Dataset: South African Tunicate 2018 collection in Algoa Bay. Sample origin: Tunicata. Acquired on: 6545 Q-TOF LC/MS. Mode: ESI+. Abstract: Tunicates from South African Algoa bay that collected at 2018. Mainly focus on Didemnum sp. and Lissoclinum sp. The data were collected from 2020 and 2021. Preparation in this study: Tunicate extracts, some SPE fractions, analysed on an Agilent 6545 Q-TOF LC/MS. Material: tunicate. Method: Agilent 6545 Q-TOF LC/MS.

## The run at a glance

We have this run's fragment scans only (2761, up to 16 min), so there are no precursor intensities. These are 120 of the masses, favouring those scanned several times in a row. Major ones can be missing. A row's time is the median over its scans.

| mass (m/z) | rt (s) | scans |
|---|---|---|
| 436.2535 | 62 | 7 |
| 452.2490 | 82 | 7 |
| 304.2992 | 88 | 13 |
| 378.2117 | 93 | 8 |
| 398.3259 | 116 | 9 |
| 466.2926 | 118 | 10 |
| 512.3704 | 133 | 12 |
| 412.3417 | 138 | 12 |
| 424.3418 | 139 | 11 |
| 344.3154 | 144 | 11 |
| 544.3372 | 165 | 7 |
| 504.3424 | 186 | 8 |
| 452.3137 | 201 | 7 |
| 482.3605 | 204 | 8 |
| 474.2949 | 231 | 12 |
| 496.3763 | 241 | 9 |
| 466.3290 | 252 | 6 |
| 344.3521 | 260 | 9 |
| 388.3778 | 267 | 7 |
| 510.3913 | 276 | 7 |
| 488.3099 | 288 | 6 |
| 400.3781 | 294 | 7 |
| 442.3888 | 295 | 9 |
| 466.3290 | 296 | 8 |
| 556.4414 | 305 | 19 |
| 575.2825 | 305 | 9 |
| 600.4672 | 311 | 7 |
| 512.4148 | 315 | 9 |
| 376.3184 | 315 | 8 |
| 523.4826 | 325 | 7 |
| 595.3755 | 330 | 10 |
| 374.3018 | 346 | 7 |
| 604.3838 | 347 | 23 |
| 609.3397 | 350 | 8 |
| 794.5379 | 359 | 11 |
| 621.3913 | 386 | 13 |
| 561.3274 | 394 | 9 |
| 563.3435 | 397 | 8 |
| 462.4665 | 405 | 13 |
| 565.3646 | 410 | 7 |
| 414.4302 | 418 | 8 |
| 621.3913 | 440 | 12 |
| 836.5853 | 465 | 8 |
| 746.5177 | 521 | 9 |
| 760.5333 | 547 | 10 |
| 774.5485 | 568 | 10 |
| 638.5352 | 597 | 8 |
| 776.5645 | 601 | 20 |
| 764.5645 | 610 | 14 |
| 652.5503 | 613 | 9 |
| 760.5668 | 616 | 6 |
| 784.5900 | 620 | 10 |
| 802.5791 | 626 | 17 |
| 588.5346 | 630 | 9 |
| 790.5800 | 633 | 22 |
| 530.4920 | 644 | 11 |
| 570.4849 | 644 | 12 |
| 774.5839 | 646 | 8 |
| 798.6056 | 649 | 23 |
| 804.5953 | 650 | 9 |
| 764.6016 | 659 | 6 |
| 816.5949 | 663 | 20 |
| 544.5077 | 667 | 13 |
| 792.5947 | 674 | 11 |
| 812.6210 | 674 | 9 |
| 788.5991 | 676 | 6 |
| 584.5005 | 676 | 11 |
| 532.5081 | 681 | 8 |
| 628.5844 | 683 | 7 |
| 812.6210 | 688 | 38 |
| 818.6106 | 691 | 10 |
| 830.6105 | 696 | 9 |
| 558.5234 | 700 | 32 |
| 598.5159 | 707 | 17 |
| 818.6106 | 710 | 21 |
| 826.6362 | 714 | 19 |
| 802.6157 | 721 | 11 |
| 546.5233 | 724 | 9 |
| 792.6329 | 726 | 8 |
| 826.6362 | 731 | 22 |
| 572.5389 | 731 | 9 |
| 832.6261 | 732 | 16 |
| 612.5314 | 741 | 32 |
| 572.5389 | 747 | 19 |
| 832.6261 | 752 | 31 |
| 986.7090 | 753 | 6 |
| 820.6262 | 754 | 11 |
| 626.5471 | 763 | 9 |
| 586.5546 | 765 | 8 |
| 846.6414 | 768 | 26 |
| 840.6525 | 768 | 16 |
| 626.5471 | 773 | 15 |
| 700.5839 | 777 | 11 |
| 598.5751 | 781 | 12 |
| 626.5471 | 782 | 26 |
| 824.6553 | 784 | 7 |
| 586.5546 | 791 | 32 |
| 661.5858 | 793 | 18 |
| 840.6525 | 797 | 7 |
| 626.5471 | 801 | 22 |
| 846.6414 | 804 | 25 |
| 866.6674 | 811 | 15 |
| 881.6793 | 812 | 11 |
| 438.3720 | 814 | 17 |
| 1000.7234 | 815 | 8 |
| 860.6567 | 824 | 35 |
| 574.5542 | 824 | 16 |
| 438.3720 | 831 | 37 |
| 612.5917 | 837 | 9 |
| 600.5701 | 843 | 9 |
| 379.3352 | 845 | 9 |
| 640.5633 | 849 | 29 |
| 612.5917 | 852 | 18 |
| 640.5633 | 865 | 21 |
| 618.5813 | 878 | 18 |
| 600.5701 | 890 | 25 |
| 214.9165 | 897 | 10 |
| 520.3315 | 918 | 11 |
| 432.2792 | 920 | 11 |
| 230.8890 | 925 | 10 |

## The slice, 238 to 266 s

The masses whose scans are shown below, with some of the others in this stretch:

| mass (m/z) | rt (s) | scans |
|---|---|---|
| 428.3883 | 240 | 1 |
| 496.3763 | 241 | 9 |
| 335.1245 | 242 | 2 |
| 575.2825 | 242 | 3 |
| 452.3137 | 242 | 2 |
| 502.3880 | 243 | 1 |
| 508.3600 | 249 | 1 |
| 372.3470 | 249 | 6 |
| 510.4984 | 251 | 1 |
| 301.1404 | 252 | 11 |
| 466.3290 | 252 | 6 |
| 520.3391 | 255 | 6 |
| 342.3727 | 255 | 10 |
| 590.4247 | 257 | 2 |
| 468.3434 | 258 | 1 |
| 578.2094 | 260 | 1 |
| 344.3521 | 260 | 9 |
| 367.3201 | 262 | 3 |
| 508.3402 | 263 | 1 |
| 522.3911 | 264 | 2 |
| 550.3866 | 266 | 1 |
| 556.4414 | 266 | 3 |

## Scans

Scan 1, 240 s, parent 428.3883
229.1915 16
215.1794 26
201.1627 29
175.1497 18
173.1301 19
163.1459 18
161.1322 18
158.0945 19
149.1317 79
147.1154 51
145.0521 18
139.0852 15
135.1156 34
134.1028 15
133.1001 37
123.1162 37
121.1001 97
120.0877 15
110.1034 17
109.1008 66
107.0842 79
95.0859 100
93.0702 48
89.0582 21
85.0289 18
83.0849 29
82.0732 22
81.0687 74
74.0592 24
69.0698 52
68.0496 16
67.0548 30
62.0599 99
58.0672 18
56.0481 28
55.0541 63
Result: Tentative composition C29H50NO+. Confidence 0.58.
Peak formulas, by exact mass:
215.1794: C16H23+
201.1627: C15H21+
161.1322: C12H17+
149.1317: C11H17+
147.1154: C11H15+
135.1156: C10H15+
133.1001: C10H13+
123.1162: C9H15+
121.1001: C9H13+
109.1008: C8H13+
107.0842: C8H11+
95.0859: C7H11+
93.0702: C7H9+
83.0849: C6H11+
81.0687: C6H9+
74.0592: C3H8NO+
69.0698: C5H9+
68.0496: C4H6N+
67.0548: C5H7+
62.0599: C2H8NO+
55.0541: C4H7+
Structure candidates for C29H49NO [M+H]+, most likely first:
0.15 CC(=O)NC1CCC2(C)C(=CCC3C2CCC2(C)C(C(C)CCCC(C)C)CCC32)C1
0.06 CC1CCC2(C)CCC3(C)C(=CCC4C5(C)CCC(O)C(C)(N)C5CCC43C)C2C1C
0.79 not listed

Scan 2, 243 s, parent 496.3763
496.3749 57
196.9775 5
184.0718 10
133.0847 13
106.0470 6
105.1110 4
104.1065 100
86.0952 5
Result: Likely formula C25H54NO6P ([M+H]+, ion C25H55NO6P+). Confidence 0.92. Likely class: Glycerophospholipids.
Peak formulas, by exact mass:
496.3749: precursor
184.0718: C5H15NO4P+
104.1065: C5H14NO+
86.0952: C5H12N+
Structure candidates for C25H54NO6P [M+H]+, most likely first:
0.10 1-O-Hexadecyl-2-O-methyl-rac-glycero-3-phosphocholine, CCCCCCCCCCCCCCCCOCC(COP(=O)([O-])OCC[N+](C)(C)C)OC
0.06 1-O-hexadecyl-2-C-methyl-3-phosphatidylcholine, CCCCCCCCCCCCCCCCOCC(C)(O)COP(=O)([O-])OCC[N+](C)(C)C
0.84 not listed

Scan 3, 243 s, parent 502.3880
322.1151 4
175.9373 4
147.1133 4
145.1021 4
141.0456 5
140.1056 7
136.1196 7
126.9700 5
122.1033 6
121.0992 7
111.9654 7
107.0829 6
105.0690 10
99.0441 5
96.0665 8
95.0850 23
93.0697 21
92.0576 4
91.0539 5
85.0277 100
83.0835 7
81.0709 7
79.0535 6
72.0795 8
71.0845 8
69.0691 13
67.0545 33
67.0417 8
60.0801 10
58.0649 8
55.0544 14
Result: The ion is C31H52NO4+. Confidence 0.97.
Peak formulas, by exact mass:
140.1056: C8H14NO+
105.0690: C8H9+
99.0441: C5H7O2+
95.0850: C7H11+
93.0697: C7H9+
91.0539: C7H7+
85.0277: C4H5O2+
79.0535: C6H7+
72.0795: C4H10N+
71.0845: C5H11+
69.0691: C5H9+
67.0545: C5H7+
60.0801: C3H10N+
58.0649: C3H8N+
55.0544: C4H7+

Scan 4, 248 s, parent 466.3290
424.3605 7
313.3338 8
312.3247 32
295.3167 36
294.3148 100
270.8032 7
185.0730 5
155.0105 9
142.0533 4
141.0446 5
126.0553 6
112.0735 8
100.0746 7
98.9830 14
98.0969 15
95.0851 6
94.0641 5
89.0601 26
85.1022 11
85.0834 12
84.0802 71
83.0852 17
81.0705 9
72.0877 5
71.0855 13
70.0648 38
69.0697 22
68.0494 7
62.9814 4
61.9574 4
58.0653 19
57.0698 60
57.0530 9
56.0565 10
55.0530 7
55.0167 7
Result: Likely the lipid LPE O-18:1 (C23H48NO6P, [M+H]+). Confidence 0.71.
Peak formulas, by exact mass:
312.3247: C20H42NO+ (loss of C3H7O5P)
294.3148: C20H40N+ (loss of C3H9O6P)
155.0105: C3H8O5P+
126.0553: C6H8NO2+
100.0746: C5H10NO+
98.9830: H4O4P+
98.0969: C6H12N+
95.0851: C7H11+
94.0641: C6H8N+
84.0802: C5H10N+
83.0852: C6H11+
81.0705: C6H9+
71.0855: C5H11+
70.0648: C4H8N+
69.0697: C5H9+
68.0494: C4H6N+
58.0653: C3H8N+
57.0698: C4H9+
55.0167: C3H3O+

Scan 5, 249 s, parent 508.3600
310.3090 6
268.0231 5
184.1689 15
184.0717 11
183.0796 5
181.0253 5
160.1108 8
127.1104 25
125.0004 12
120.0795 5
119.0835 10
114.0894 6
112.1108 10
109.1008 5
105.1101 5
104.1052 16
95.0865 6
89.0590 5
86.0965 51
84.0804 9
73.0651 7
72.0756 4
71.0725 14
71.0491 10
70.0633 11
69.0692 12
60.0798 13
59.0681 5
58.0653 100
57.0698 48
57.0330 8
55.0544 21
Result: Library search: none. Formula: undetermined. Small ions: 160.1108 C11H14N+, 112.1108 C7H14N+, 109.1008 C8H13+, 89.0590 C4H9O2+, 86.0965 C5H12N+, 84.0804 C5H10N+, 73.0651 C4H9O+, 71.0491 C4H7O+, 69.0692 C5H9+, 60.0798 C3H10N+, 58.0653 C3H8N+, 57.0698 C4H9+, 57.0330 C3H5O+, 55.0544 C4H7+.

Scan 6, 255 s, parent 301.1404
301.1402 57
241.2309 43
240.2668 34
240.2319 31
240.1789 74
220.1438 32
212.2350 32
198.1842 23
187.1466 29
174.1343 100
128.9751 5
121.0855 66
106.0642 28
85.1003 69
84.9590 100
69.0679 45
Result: Tentative composition C16H22NaO4+. This scan alone may not settle the call. Some main peaks are unassigned, so the spectrum may be mixed.

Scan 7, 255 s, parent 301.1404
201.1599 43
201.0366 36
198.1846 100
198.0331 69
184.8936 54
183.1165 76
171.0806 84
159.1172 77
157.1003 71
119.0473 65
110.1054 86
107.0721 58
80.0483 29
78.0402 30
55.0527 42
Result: The ion is C16H22NaO4+. This scan alone may not settle the call.

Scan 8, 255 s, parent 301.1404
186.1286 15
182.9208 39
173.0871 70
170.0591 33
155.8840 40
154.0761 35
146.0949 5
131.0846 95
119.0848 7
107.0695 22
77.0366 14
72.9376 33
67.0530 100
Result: Tentative composition C16H22NaO4+. This scan alone may not settle the call. Confidence 0.80.
Peak formulas, by exact mass:
154.0761: C12H10+•
131.0846: C10H11+ (loss of C6H11NaO4)
119.0848: C9H11+ (loss of C7H11NaO4)
107.0695: C4H11O3+ (loss of C12H11NaO)
67.0530: C5H7+

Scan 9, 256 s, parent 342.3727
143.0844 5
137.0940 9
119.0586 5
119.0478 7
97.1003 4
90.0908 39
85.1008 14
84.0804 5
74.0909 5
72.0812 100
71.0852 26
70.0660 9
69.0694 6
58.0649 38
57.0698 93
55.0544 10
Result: Tentatively 2-hydroxyethyl-dimethyl-octadecylazanium, CCCCCCCCCCCCCCCCCC[N+](C)(C)CCO or a related isomer (C22H48NO, [M]+). Confidence 0.64. Likely class: Organonitrogen compounds.
Peak formulas, by exact mass:
97.1003: C7H13+
90.0908: C4H12NO+
85.1008: C6H13+
84.0804: C5H10N+
72.0812: C4H10N+
71.0852: C5H11+
69.0694: C5H9+
58.0649: C3H8N+
57.0698: C4H9+
55.0544: C4H7+

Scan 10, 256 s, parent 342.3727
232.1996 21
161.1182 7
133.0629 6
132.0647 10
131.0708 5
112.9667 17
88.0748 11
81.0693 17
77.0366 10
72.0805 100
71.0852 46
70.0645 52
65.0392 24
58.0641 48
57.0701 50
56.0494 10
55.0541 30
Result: Tentative composition C22H48NO+. This scan alone may not settle the call. Confidence 0.81.
Peak formulas, by exact mass:
88.0748: C4H10NO+
81.0693: C6H9+
72.0805: C4H10N+
71.0852: C5H11+
70.0645: C4H8N+
58.0641: C3H8N+
57.0701: C4H9+
56.0494: C3H6N+
55.0541: C4H7+
Structure candidates for C22H47NO [M+H]+, most likely first:
0.25 2-(didecylamino)ethanol, CCCCCCCCCCN(CCO)CCCCCCCCCC
0.75 not listed

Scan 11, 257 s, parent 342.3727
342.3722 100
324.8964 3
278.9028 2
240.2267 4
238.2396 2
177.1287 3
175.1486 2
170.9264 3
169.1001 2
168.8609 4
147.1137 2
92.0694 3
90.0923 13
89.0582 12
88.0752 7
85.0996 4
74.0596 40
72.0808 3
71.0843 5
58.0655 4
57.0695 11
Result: Tentative composition C22H48NO+. This scan alone may not settle the call. Confidence 0.81.
Peak formulas, by exact mass:
342.3722: precursor
88.0752: C4H10NO+
74.0596: C3H8NO+
72.0808: C4H10N+
71.0843: C5H11+
58.0655: C3H8N+
57.0695: C4H9+
Structure candidates for C22H47NO [M+H]+, most likely first:
0.25 2-(didecylamino)ethanol, CCCCCCCCCCN(CCO)CCCCCCCCCC
0.75 not listed

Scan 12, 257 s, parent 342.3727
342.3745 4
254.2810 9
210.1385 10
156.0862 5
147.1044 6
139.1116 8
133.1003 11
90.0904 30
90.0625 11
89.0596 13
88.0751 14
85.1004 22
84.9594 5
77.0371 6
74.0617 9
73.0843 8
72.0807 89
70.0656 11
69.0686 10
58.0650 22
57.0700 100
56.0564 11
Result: Tentative composition C22H48NO+. Confidence 0.77.
Peak formulas, by exact mass:
342.3745: precursor
90.0904: C4H12NO+
88.0751: C4H10NO+
85.1004: C6H13+
72.0807: C4H10N+
70.0656: C4H8N+
69.0686: C5H9+
58.0650: C3H8N+
57.0700: C4H9+

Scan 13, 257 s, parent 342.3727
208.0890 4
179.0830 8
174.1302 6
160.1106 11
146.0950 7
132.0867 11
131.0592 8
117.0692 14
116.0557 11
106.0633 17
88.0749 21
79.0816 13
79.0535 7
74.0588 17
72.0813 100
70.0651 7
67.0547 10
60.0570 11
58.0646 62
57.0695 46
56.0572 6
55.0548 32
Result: Tentative composition C22H48NO+. This scan alone may not settle the call. Confidence 0.81.
Peak formulas, by exact mass:
88.0749: C4H10NO+
74.0588: C3H8NO+
72.0813: C4H10N+
70.0651: C4H8N+
67.0547: C5H7+
58.0646: C3H8N+
57.0695: C4H9+
55.0548: C4H7+
Structure candidates for C22H47NO [M+H]+, most likely first:
0.25 2-(didecylamino)ethanol, CCCCCCCCCCN(CCO)CCCCCCCCCC
0.75 not listed

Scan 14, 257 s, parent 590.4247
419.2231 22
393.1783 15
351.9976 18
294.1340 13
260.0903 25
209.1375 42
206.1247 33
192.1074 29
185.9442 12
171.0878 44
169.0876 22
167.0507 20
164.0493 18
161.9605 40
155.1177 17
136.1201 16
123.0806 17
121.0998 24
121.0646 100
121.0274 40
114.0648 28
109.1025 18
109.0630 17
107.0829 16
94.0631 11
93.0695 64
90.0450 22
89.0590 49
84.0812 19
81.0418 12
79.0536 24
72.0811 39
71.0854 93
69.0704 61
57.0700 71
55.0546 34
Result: The ion is C31H60NO9+. This scan alone may not settle the call. Confidence 0.90.
Peak formulas, by exact mass:
294.1340: C15H20NO5+
260.0903: C14H14NO4+
209.1375: C9H21O5+
169.0876: C12H11N+•
123.0806: C8H11O+
121.0998: C9H13+
121.0646: C8H9O+
121.0274: C7H5O2+
93.0695: C7H9+
79.0536: C6H7+
71.0854: C5H11+
69.0704: C5H9+
57.0700: C4H9+
55.0546: C4H7+

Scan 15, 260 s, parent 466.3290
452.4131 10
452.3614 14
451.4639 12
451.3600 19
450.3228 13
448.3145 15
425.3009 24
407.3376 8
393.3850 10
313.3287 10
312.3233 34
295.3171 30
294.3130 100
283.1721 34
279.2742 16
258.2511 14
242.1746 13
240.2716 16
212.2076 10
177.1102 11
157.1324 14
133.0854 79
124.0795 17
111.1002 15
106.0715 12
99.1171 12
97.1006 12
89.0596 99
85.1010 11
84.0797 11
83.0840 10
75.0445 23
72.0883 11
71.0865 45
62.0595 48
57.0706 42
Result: Tentative composition C23H49NO6P+. Confidence 0.70.
Peak formulas, by exact mass:
448.3145: C23H47NO5P+ (loss of H2O)
425.3009: C21H46O6P+ (loss of C2H3N)
312.3233: C20H42NO+ (loss of C3H7O5P)
294.3130: C20H40N+ (loss of C3H9O6P)
242.1746: C13H24NO3+
99.1171: C7H15+
97.1006: C7H13+
85.1010: C6H13+
84.0797: C5H10N+
75.0445: C3H7O2+
62.0595: C2H8NO+
57.0706: C4H9+

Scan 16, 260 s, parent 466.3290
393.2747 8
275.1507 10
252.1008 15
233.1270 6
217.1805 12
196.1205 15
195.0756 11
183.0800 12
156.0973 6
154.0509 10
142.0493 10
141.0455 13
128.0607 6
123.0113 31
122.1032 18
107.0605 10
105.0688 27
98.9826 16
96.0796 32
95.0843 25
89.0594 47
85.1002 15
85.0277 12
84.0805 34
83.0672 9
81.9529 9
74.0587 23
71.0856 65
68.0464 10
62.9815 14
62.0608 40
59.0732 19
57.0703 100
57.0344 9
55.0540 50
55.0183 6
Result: Tentative composition C23H49NO6P+. Confidence 0.58.
Peak formulas, by exact mass:
393.2747: C20H42O5P+ (loss of C3H7NO)
217.1805: C15H23N+•
183.0800: C13H11O+
142.0493: C6H8NO3+
105.0688: C8H9+
96.0796: C6H10N+
95.0843: C7H11+
85.1002: C6H13+
85.0277: C4H5O2+
84.0805: C5H10N+
71.0856: C5H11+
62.0608: C2H8NO+
57.0703: C4H9+
55.0540: C4H7+
55.0183: C3H3O+

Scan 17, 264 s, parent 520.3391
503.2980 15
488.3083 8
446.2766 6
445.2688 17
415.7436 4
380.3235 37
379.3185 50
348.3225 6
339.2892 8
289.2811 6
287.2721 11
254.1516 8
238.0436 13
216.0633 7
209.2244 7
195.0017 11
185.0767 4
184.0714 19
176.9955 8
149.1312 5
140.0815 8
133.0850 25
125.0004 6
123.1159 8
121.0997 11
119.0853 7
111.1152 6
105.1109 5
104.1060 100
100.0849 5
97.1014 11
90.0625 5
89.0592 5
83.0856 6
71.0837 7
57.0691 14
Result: Tentative composition C26H51NO7P+. Confidence 0.60. Likely class: Glycerophospholipids.
Peak formulas, by exact mass:
445.2688: C23H42O6P+ (loss of C3H9NO)
379.3185: C24H43O3+ (loss of C2H8NO4P)
339.2892: C21H39O3+ (loss of C5H12NO4P)
287.2721: C21H35+
216.0633: C5H15NO6P+
209.2244: C15H29+
149.1312: C11H17+
123.1159: C9H15+
121.0997: C9H13+
119.0853: C9H11+
104.1060: C5H14NO+
97.1014: C7H13+
83.0856: C6H11+
57.0691: C4H9+

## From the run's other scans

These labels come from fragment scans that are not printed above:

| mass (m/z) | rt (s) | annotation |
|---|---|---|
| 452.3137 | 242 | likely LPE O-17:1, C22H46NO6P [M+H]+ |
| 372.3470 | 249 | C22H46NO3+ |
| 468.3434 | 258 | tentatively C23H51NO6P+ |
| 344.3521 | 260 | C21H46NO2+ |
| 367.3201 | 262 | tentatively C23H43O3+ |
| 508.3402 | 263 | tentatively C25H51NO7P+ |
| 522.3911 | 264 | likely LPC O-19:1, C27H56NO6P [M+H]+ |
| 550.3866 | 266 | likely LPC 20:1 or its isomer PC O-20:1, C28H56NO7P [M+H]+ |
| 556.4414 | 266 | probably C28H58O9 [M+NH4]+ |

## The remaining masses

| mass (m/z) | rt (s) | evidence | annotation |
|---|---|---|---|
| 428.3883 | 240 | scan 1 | tentatively C29H50NO+ |
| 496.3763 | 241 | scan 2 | probably C25H54NO6P [M+H]+ |
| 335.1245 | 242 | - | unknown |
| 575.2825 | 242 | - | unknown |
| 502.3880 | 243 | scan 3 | C31H52NO4+ |
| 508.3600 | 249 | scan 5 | unknown |
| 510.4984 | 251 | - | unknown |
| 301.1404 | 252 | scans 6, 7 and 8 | tentatively C16H22NaO4+ (the spectrum may be mixed) |
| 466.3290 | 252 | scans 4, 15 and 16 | likely LPE O-18:1, C23H48NO6P [M+H]+ |
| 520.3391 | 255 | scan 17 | tentatively C26H51NO7P+ |
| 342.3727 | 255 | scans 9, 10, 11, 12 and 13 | tentatively 2-hydroxyethyl-dimethyl-octadecylazanium or an isomer, C22H48NO [M]+, usually a lab contaminant |
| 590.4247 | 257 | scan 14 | probably C31H60NO9+ |
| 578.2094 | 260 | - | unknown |